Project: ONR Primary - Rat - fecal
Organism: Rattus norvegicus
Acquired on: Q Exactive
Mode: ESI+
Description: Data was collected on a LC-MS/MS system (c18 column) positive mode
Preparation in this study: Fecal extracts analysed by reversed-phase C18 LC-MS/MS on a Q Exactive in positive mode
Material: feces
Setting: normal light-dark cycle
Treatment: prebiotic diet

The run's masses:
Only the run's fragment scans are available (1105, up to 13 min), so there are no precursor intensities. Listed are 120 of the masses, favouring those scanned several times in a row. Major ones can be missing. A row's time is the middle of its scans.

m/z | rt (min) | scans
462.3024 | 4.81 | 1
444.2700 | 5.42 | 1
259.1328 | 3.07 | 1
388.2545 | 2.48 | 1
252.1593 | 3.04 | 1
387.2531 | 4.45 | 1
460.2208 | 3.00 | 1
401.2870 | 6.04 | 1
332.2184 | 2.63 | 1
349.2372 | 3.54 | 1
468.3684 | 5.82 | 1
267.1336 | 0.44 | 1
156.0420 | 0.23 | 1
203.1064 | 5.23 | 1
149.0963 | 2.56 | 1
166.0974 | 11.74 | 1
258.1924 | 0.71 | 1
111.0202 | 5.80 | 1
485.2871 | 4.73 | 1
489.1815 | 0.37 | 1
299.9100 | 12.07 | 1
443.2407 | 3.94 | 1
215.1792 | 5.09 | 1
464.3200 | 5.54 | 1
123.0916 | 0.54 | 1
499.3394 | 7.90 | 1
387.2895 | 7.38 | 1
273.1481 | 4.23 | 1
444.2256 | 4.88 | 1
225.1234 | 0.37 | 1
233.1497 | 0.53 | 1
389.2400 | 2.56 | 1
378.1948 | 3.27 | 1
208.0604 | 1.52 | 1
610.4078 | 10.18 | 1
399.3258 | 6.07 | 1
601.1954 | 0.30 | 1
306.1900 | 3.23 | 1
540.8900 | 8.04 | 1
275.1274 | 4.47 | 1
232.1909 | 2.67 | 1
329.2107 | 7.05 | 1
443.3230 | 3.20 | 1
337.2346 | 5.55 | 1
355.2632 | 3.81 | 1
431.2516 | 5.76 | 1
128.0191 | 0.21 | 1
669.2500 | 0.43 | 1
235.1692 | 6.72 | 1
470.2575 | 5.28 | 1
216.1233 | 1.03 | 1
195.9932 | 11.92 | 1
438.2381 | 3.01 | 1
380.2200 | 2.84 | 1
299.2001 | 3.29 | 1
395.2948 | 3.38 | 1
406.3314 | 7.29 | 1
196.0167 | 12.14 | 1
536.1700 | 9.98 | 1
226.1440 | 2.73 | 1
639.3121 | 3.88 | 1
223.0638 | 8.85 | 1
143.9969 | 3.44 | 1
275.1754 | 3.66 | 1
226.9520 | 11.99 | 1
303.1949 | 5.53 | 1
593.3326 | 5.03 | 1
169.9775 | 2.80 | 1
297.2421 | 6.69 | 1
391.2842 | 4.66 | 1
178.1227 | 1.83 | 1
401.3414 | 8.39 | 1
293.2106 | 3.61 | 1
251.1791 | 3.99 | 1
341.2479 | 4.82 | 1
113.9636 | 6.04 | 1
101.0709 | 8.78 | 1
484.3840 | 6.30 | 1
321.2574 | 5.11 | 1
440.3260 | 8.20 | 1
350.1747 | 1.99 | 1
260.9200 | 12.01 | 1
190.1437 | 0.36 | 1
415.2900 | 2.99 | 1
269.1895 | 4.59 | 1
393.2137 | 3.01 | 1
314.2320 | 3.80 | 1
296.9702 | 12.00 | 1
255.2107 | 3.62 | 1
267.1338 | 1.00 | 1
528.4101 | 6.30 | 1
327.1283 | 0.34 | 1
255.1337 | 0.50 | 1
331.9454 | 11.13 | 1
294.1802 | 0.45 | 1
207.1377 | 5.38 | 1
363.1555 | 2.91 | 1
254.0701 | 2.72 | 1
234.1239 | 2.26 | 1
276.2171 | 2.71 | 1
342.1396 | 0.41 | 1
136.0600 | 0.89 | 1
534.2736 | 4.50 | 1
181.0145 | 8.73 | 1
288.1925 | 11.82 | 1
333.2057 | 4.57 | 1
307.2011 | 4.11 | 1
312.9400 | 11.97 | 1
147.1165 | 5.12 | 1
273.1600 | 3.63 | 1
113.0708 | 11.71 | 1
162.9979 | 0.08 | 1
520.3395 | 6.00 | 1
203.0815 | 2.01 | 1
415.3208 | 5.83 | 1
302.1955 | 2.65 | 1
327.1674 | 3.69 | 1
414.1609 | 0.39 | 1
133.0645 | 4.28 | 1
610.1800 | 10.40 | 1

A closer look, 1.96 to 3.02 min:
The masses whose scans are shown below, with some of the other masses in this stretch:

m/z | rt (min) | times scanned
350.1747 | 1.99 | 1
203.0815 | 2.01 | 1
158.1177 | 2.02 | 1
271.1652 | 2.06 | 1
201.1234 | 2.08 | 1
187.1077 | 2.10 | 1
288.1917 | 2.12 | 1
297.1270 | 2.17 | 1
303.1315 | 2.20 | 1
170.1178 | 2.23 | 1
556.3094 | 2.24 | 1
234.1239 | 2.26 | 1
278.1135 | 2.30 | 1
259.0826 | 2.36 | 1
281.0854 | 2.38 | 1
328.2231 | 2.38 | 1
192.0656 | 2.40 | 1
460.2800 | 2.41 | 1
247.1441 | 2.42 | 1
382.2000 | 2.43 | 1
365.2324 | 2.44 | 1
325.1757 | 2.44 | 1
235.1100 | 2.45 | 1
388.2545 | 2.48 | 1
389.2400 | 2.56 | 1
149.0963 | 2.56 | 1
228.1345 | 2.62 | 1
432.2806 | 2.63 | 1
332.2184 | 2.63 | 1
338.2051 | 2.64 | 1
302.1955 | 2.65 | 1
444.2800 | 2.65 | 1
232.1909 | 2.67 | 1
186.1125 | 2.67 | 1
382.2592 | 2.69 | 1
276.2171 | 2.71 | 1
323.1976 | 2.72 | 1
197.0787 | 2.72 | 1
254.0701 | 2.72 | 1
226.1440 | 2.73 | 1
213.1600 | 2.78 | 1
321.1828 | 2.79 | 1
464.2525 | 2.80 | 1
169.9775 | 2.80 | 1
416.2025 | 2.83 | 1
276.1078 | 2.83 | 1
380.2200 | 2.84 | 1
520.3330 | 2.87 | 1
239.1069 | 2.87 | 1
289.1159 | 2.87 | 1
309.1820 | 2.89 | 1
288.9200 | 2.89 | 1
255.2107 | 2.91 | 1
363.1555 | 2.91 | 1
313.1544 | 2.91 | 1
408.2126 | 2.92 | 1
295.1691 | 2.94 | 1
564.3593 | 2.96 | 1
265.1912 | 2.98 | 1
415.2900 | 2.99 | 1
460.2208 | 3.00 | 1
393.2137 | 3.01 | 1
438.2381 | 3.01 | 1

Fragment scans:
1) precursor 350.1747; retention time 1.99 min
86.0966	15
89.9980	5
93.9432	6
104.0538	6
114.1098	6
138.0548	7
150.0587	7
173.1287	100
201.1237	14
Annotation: C14H28N3O5S+; most likely C14H27N3O5S as [M+H]+. No structure assigned. Estimated probability 0.97. Class: Carboxylic acids and derivatives.
Candidates for C14H27N3O5S [M+H]+, with the chance of each: Ser-Ile-Met, CCC(C)C(NC(=O)C(N)CO)C(=O)NC(CCSC)C(=O)O, p=0.11; Ser-Leu-Met, CSCCC(NC(=O)C(CC(C)C)NC(=O)C(N)CO)C(=O)O, p=0.06; none of these, p=0.83
Annotated peaks: 86.0966 C5H12N+; 104.0538 C4H10NS+; 138.0548 C7H8NO2+; 150.0587 C5H12NO2S+; 173.1287 C8H17N2O2+; 201.1237 C9H17N2O3+

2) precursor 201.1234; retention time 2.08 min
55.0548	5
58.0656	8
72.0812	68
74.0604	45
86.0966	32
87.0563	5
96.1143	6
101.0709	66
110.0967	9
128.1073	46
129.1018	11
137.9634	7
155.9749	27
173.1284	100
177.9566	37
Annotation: Composition C9H17N2O3+; not identified further. Estimated probability 0.99.
Candidates for C9H16N2O3 [M+H]+, with the chance of each: 3-[(1R)-1-hydroxyethyl]-6-propan-2-ylpiperazine-2,5-dione, CC(C)C1NC(=O)C(C(C)O)NC1=O, p=0.26; none of these, p=0.74
Annotated peaks: 55.0548 C4H7+; 58.0656 C3H8N+; 72.0812 C4H10N+; 74.0604 C3H8NO+; 86.0966 C5H12N+; 87.0563 C3H7N2O+; 101.0709 C4H9N2O+; 110.0967 C7H12N+ loss of C2H5NO3; 128.1073 C7H14NO+ loss of C2H3NO2; 129.1018 C6H13N2O+ loss of C3H4O2; 173.1284 C8H17N2O2+ loss of CO

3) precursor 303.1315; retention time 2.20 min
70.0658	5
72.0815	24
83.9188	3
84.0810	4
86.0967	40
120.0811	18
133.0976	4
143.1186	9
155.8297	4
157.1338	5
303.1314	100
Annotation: Tyrosyl-Valine, CC(C)C(NC(=O)C(N)Cc1ccc(O)cc1)C(=O)O or a close isomer (C14H20N2O4, [M+Na]+). Estimated probability 0.90. Class: Carboxylic acids and derivatives. Another ion of the same compound would help confirm this.
Annotated peaks: 70.0658 C4H8N+; 72.0815 C4H10N+; 84.0810 C5H10N+; 86.0967 C5H12N+; 120.0811 C8H10N+; 133.0976 C5H13N2O2+; 143.1186 C7H15N2O+; 157.1338 C8H17N2O+; 303.1314 C14H20N2NaO4+ precursor

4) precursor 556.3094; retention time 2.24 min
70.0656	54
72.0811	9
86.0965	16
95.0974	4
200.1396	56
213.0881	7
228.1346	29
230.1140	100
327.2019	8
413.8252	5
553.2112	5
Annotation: C24H42N7O8+; most likely C24H41N7O8 as [M+H]+. No structure assigned. Estimated probability 0.95.
Candidates for C24H41N7O8 [M+H]+, with the chance of each: CCC(C)C(NC(=O)C(N)CC(N)=O)C(=O)NC(C(=O)N1CCCC1C(=O)NC(CC(N)=O)C(=O)O)C(C)C (in silico), p=0.12; CC(C)CC(NC(=O)C(N)CC(N)=O)C(=O)NC(C(=O)N1CCCC1C(=O)NC(CC(N)=O)C(=O)O)C(C)C (in silico), p=0.03; none of these, p=0.85
Annotated peaks: 70.0656 C4H8N+; 72.0811 C4H10N+; 86.0965 C5H12N+; 200.1396 C9H18N3O2+; 228.1346 C10H18N3O3+; 230.1140 C9H16N3O4+

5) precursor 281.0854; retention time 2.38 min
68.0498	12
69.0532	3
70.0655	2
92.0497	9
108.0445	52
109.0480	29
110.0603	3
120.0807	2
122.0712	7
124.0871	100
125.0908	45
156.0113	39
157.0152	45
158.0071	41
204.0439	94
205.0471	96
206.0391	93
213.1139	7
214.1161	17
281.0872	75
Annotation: Fragments with one fitting formula: 124.0871 C6H10N3+, 122.0712 C6H8N3+, 68.0498 C4H6N+. No confident formula. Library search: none.

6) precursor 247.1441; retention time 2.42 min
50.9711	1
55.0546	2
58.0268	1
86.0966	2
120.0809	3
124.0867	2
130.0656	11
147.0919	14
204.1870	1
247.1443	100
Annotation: Composition C14H19N2O2+; not identified further. Estimated probability 0.99.
Annotated peaks: 55.0546 C4H7+; 86.0966 C5H12N+; 120.0809 C8H10N+; 130.0656 C9H8N+; 147.0919 C9H11N2+; 247.1443 C14H19N2O2+ precursor

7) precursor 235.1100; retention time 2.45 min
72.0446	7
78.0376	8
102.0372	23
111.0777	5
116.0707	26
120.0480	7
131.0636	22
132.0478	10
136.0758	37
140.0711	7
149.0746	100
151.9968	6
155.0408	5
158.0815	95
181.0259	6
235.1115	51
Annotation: C9H19N2O3S+; most likely C9H18N2O3S as [M+H]+. No structure assigned. Estimated probability 0.96. Class: Carboxylic acids and derivatives.
Annotated peaks: 72.0446 C3H6NO+; 78.0376 C2H8NS+; 102.0372 C4H8NS+; 116.0707 C5H10NO2+; 120.0480 C4H10NOS+; 131.0636 C5H11N2S+; 132.0478 C5H10NOS+; 136.0758 C8H10NO+; 140.0711 C7H10NO2+; 149.0746 C5H13N2OS+ loss of C4H6O2; 158.0815 C7H12NO3+ loss of C2H7NS; 235.1115 C9H19N2O3S+ precursor

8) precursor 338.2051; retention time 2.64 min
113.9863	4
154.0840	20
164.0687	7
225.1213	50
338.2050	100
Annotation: C15H29N3NaO4+; most likely C15H29N3O4 as [M+Na]+. No structure assigned. Estimated probability 0.97.
Annotated peaks: 154.0840 C6H13NNaO2+; 164.0687 C7H11NNaO2+; 225.1213 C9H18N2NaO3+; 338.2050 C15H29N3NaO4+ precursor

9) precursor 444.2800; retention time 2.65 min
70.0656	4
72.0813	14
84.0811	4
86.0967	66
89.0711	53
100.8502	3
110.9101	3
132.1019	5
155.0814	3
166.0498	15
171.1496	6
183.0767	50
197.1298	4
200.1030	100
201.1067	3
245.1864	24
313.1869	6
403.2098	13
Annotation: C20H38N5O6+; most likely C20H37N5O6 as [M+H]+. No structure assigned. Estimated probability 0.99.
Candidates for C20H37N5O6 [M+H]+, with the chance of each: CC(C)CC(NC(=O)C(CC(C)C)NC(=O)C(CCC(N)=O)NC(=O)C(C)N)C(=O)O (in silico), p=0.07; CCC(C)C(NC(=O)C(CC(C)C)NC(=O)C(CCC(N)=O)NC(=O)C(C)N)C(=O)O (in silico), p=0.03; none of these, p=0.90
Annotated peaks: 72.0813 C4H10N+; 86.0967 C5H12N+; 89.0711 C3H9N2O+; 132.1019 C6H14NO2+; 166.0498 C8H8NO3+; 171.1496 C9H19N2O+; 183.0767 C8H11N2O3+; 200.1030 C8H14N3O3+; 245.1864 C12H25N2O3+; 313.1869 C14H25N4O4+

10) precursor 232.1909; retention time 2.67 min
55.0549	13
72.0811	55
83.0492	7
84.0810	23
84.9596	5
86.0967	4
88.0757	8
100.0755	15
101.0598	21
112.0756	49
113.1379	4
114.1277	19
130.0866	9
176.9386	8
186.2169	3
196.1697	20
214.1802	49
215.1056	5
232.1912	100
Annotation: C12H26NO3+; most likely C12H25NO3 as [M+H]+. No structure assigned. Estimated probability 0.98.
Annotated peaks: 55.0549 C4H7+; 72.0811 C4H10N+; 83.0492 C5H7O+; 84.0810 C5H10N+; 86.0967 C5H12N+; 88.0757 C4H10NO+; 100.0755 C5H10NO+; 101.0598 C5H9O2+; 112.0756 C6H10NO+; 114.1277 C7H16N+; 130.0866 C6H12NO2+; 196.1697 C12H22NO+ loss of 2 H2O; 214.1802 C12H24NO2+ loss of H2O; 232.1912 C12H26NO3+ precursor

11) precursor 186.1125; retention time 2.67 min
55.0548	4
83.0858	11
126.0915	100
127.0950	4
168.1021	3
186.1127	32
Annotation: Composition C9H16NO3+; not identified further. Estimated probability 0.99.
Annotated peaks: 83.0858 C6H11+; 126.0915 C7H12NO+ loss of C2H4O2; 186.1127 C9H16NO3+ precursor

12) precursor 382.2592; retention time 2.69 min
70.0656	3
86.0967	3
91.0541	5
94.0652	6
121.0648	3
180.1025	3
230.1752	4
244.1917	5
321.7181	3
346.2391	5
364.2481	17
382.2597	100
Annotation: C21H36NO5+; most likely C21H35NO5 as [M+H]+. No structure assigned. Estimated probability 0.92.
Annotated peaks: 70.0656 C4H8N+; 86.0967 C5H12N+; 91.0541 C7H7+; 94.0652 C6H8N+; 121.0648 C8H9O+; 180.1025 C10H14NO2+; 230.1752 C12H24NO3+; 244.1917 C13H26NO3+; 346.2391 C21H32NO3+ loss of 2 H2O; 364.2481 C21H34NO4+ loss of H2O; 382.2597 C21H36NO5+ precursor

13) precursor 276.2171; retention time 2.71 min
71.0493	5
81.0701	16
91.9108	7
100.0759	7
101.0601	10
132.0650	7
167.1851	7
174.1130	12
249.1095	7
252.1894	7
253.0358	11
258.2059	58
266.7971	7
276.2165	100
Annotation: Composition C14H30NO4+; not identified further. Estimated probability 0.96.
Annotated peaks: 71.0493 C4H7O+; 81.0701 C6H9+; 100.0759 C5H10NO+; 101.0601 C5H9O2+; 132.0650 C5H10NO3+; 174.1130 C8H16NO3+; 258.2059 C14H28NO3+ loss of H2O; 276.2165 C14H30NO4+ precursor

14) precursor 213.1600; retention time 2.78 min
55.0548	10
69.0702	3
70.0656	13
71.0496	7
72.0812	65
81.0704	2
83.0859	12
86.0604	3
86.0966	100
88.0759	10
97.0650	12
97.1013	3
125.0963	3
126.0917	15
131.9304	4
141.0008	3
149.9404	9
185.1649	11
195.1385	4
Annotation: Composition C11H21N2O2+; not identified further. Estimated probability 1.00.
Annotated peaks: 55.0548 C4H7+; 70.0656 C4H8N+; 71.0496 C4H7O+; 72.0812 C4H10N+; 83.0859 C6H11+; 86.0966 C5H12N+; 88.0759 C4H10NO+; 97.0650 C6H9O+; 126.0917 C7H12NO+ loss of C4H9NO; 185.1649 C10H21N2O+ loss of CO

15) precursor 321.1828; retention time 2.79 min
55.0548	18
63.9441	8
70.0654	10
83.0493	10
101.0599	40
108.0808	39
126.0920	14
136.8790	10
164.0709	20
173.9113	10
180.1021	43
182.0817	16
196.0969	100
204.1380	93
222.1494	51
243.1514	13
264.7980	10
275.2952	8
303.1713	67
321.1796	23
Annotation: Fragments with one fitting formula: 126.0920 C7H12NO+, 108.0808 C7H10N+, 101.0599 C5H9O2+, 83.0493 C5H7O+, 70.0654 C4H8N+, 55.0548 C4H7+. No confident formula. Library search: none.

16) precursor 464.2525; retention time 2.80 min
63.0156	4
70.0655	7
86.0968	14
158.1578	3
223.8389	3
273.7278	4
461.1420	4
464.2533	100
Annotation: C25H35N3NaO4+; most likely C25H35N3O4 as [M+Na]+. No structure assigned. Another ion of the same compound would help confirm this. Estimated probability 0.92.
Annotated peaks: 70.0655 C4H8N+; 86.0968 C5H12N+; 464.2533 C25H35N3NaO4+ precursor

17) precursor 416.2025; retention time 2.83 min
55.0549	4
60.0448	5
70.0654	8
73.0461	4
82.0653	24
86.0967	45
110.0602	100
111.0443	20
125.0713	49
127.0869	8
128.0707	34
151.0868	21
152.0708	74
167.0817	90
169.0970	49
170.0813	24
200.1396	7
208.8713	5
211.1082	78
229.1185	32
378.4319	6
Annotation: Fragments with one fitting formula: 170.0813 C8H12NO3+, 167.0817 C8H11N2O2+, 152.0708 C8H10NO2+, 151.0868 C8H11N2O+, 128.0707 C6H10NO2+, 127.0869 C6H11N2O+, 125.0713 C6H9N2O+, 111.0443 C6H7O2+, 110.0602 C6H8NO+, 86.0967 C5H12N+, 82.0653 C5H8N+, 70.0654 C4H8N+. Possible markers: 86.0967 (leucine or isoleucine immonium). Ranked ion formulas (unconfirmed): C18H30N3O8+ 0.47. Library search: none.

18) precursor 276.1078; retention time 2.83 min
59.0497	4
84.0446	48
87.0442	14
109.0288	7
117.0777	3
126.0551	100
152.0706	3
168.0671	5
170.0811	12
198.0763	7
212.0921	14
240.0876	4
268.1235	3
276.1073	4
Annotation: Composition C11H18NO7+; not identified further. Estimated probability 1.00.
Annotated peaks: 84.0446 C4H6NO+; 87.0442 C4H7O2+; 109.0288 C6H5O2+; 126.0551 C6H8NO2+; 170.0811 C8H12NO3+; 198.0763 C9H12NO4+ loss of C2H6O3; 212.0921 C10H14NO4+ loss of CH2O2 + H2O; 240.0876 C11H14NO5+ loss of 2 H2O; 276.1073 C11H18NO7+ precursor

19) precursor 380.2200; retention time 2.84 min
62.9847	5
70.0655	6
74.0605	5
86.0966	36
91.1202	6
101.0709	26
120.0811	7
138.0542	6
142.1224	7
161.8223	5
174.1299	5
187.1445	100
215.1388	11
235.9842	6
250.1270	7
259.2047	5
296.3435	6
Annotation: C19H30N3O5+; most likely C19H29N3O5 as [M+H]+. No structure assigned. Estimated probability 0.96. Class: Polypeptides.
Candidates for C19H29N3O5 [M+H]+, with the chance of each: Thr-Ile-Phe, CCC(C)C(NC(=O)C(N)C(C)O)C(=O)NC(Cc1ccccc1)C(=O)O, p=0.44; Thr-Leu-Phe, CC(C)CC(NC(=O)C(N)C(C)O)C(=O)NC(Cc1ccccc1)C(=O)O, p=0.07; none of these, p=0.49
Annotated peaks: 70.0655 C4H8N+; 74.0605 C3H8NO+; 86.0966 C5H12N+; 101.0709 C4H9N2O+; 120.0811 C8H10N+; 138.0542 C7H8NO2+; 142.1224 C8H16NO+; 187.1445 C9H19N2O2+; 215.1388 C10H19N2O3+

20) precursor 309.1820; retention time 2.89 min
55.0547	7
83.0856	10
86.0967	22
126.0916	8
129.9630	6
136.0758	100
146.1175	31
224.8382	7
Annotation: C16H25N2O4+; most likely C16H24N2O4 as [M+H]+. No structure assigned. Estimated probability 0.96.
Candidates for C16H24N2O4 [M+H]+, with the chance of each: COC(=O)C(CC(C)C)NC(=O)C(N)Cc1ccc(O)cc1 (in silico), p=0.21; none of these, p=0.79
Annotated peaks: 55.0547 C4H7+; 83.0856 C6H11+; 86.0967 C5H12N+; 126.0916 C7H12NO+; 136.0758 C8H10NO+; 146.1175 C7H16NO2+

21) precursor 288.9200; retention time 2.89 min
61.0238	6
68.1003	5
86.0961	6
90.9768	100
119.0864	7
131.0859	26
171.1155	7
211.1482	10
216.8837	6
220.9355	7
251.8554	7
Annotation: Likely inorganic or metal-containing ion. This scan alone may not settle the call. Estimated probability 0.67.

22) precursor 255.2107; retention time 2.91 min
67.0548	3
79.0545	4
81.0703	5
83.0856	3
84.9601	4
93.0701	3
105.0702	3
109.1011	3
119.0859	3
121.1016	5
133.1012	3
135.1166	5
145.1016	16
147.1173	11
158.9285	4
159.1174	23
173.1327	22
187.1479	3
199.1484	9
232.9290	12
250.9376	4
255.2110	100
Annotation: Composition C19H27+; not identified further. Estimated probability 1.00.
Candidates for C19H30O2 [M+H-2H2O]+, with the chance of each: CC12C=CCC1C1C(O)CC3CC(O)CCC3(C)C1CC2, p=0.08; CC12C=CC3C(CCC4CC(O)CCC43C)C1CCC2O, p=0.05; Cetadiol, CC12CCC3C(CC=C4CC(O)CCC43C)C1CC(O)C2, p=0.03; none of these, p=0.84
Annotated peaks: 67.0548 C5H7+; 79.0545 C6H7+; 81.0703 C6H9+; 83.0856 C6H11+; 93.0701 C7H9+; 105.0702 C8H9+; 109.1011 C8H13+; 119.0859 C9H11+; 121.1016 C9H13+; 133.1012 C10H13+; 135.1166 C10H15+; 145.1016 C11H13+; 147.1173 C11H15+; 159.1174 C12H15+ loss of C7H12; 173.1327 C13H17+ loss of C6H10; 187.1479 C14H19+ loss of C5H8; 199.1484 C15H19+ loss of C4H8; 255.2110 C19H27+ precursor

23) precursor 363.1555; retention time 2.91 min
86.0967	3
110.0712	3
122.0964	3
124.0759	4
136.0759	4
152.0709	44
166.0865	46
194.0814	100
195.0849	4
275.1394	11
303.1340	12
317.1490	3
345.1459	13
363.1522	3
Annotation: Ion formula probably C18H23N2O6+. Estimated probability 0.50.
Annotated peaks: 136.0759 C8H10NO+; 152.0709 C8H10NO2+; 166.0865 C9H12NO2+; 194.0814 C10H12NO3+; 275.1394 C15H19N2O3+ loss of C3H4O3; 303.1340 C16H19N2O4+ loss of C2H4O2; 345.1459 C18H21N2O5+ loss of H2O; 363.1522 C18H23N2O6+ precursor

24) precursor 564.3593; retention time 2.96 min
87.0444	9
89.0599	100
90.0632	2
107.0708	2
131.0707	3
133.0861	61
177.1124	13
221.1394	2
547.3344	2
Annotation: dodecaethylene glycol, C24H50O13, [M+NH4]+, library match (level 2). SMILES C(COCCOCCOCCOCCOCCOCCOCCO)OCCOCCOCCOCCO.
Annotated peaks: 87.0444 C4H7O2+; 89.0599 C4H9O2+ (*CCOCCO); 131.0707 C6H11O3+; 133.0861 C6H13O3+ (*CCOCCOCCO); 177.1124 C8H17O4+ (*CCOCCOCCOCCO); 221.1394 C10H21O5+ (*CCOCCOCCOCCOCCO); 547.3344 C24H51O13+ loss of NH3

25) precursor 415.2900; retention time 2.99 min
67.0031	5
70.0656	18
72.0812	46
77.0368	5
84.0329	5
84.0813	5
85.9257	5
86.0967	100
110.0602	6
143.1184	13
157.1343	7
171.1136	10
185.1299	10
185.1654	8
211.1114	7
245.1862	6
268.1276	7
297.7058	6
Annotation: C20H39N4O5+; most likely C20H38N4O5 as [M+H]+. No structure assigned. Estimated probability 0.96. Class: Polypeptides.
Annotated peaks: 70.0656 C4H8N+; 72.0812 C4H10N+; 84.0813 C5H10N+; 86.0967 C5H12N+; 110.0602 C6H8NO+; 143.1184 C7H15N2O+; 157.1343 C8H17N2O+; 171.1136 C8H15N2O2+; 185.1654 C10H21N2O+; 211.1114 C15H15O+; 245.1862 C12H25N2O3+

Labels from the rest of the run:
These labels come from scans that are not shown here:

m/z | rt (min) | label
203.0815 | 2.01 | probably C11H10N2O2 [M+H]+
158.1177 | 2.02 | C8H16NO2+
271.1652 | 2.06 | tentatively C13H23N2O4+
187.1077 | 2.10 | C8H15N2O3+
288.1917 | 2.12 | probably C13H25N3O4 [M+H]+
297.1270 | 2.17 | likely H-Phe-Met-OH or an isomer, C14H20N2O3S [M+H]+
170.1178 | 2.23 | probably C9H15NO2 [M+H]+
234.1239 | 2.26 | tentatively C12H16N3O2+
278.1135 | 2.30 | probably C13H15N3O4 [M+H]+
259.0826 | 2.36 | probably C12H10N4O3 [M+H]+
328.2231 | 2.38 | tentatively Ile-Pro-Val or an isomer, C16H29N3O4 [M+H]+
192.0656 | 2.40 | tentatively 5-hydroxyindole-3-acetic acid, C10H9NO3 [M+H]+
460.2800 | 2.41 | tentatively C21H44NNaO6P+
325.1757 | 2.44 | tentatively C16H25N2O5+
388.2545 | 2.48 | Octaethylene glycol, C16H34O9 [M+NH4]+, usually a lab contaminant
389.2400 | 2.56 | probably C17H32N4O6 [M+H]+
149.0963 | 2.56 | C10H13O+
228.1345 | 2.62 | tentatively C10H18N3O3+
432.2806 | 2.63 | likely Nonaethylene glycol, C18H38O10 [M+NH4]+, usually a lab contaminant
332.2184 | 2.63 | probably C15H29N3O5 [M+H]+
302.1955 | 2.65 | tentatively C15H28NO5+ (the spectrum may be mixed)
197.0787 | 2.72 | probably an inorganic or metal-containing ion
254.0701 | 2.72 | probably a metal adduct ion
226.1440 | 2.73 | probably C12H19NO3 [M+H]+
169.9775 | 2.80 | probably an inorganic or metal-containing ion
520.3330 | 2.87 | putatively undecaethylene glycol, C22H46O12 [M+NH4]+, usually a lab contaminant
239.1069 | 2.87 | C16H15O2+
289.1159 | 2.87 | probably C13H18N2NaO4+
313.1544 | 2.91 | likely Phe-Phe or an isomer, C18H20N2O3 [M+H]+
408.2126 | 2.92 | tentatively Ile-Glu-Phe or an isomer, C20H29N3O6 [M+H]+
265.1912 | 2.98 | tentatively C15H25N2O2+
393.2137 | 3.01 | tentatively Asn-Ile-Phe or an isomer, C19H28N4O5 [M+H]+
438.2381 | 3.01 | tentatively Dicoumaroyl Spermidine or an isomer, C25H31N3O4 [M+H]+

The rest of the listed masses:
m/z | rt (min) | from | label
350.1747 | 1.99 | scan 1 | probably C14H27N3O5S [M+H]+
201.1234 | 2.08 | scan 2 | C9H17N2O3+
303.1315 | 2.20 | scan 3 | likely Tyrosyl-Valine or an isomer, C14H20N2O4 [M+Na]+
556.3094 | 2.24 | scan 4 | probably C24H41N7O8 [M+H]+
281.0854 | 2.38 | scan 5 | unlabelled
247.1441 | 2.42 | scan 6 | C14H19N2O2+
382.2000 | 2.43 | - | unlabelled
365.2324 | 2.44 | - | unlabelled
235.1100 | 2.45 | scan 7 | probably C9H18N2O3S [M+H]+
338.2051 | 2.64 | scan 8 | probably C15H29N3O4 [M+Na]+
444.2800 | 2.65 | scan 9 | probably C20H37N5O6 [M+H]+
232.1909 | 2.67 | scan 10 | probably C12H25NO3 [M+H]+
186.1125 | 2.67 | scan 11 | C9H16NO3+
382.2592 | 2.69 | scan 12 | probably C21H35NO5 [M+H]+
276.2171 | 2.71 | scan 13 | C14H30NO4+
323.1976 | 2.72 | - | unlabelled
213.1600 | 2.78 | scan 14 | C11H21N2O2+
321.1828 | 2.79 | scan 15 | unlabelled
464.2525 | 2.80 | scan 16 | probably C25H35N3O4 [M+Na]+
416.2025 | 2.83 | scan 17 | unlabelled
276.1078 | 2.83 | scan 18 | C11H18NO7+
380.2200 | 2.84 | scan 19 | probably C19H29N3O5 [M+H]+
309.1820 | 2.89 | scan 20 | probably C16H24N2O4 [M+H]+
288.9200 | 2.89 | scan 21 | probably an inorganic or metal-containing ion
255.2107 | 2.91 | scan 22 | C19H27+
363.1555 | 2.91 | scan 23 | tentatively C18H23N2O6+
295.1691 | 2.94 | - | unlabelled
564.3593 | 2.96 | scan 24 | putatively dodecaethylene glycol, C24H50O13 [M+NH4]+, usually a lab contaminant
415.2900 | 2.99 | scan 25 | probably C20H38N4O5 [M+H]+
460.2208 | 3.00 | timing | probably [M+Na]+ of the molecule that gives 438.2381 (tentatively Dicoumaroyl Spermidine or an isomer)

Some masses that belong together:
- At 3.01 min, 2 masses probably come from one molecule, tentatively Dicoumaroyl Spermidine or an isomer (C25H31N3O4): 438.2381 [M+H]+ and 460.2208 [M+Na]+.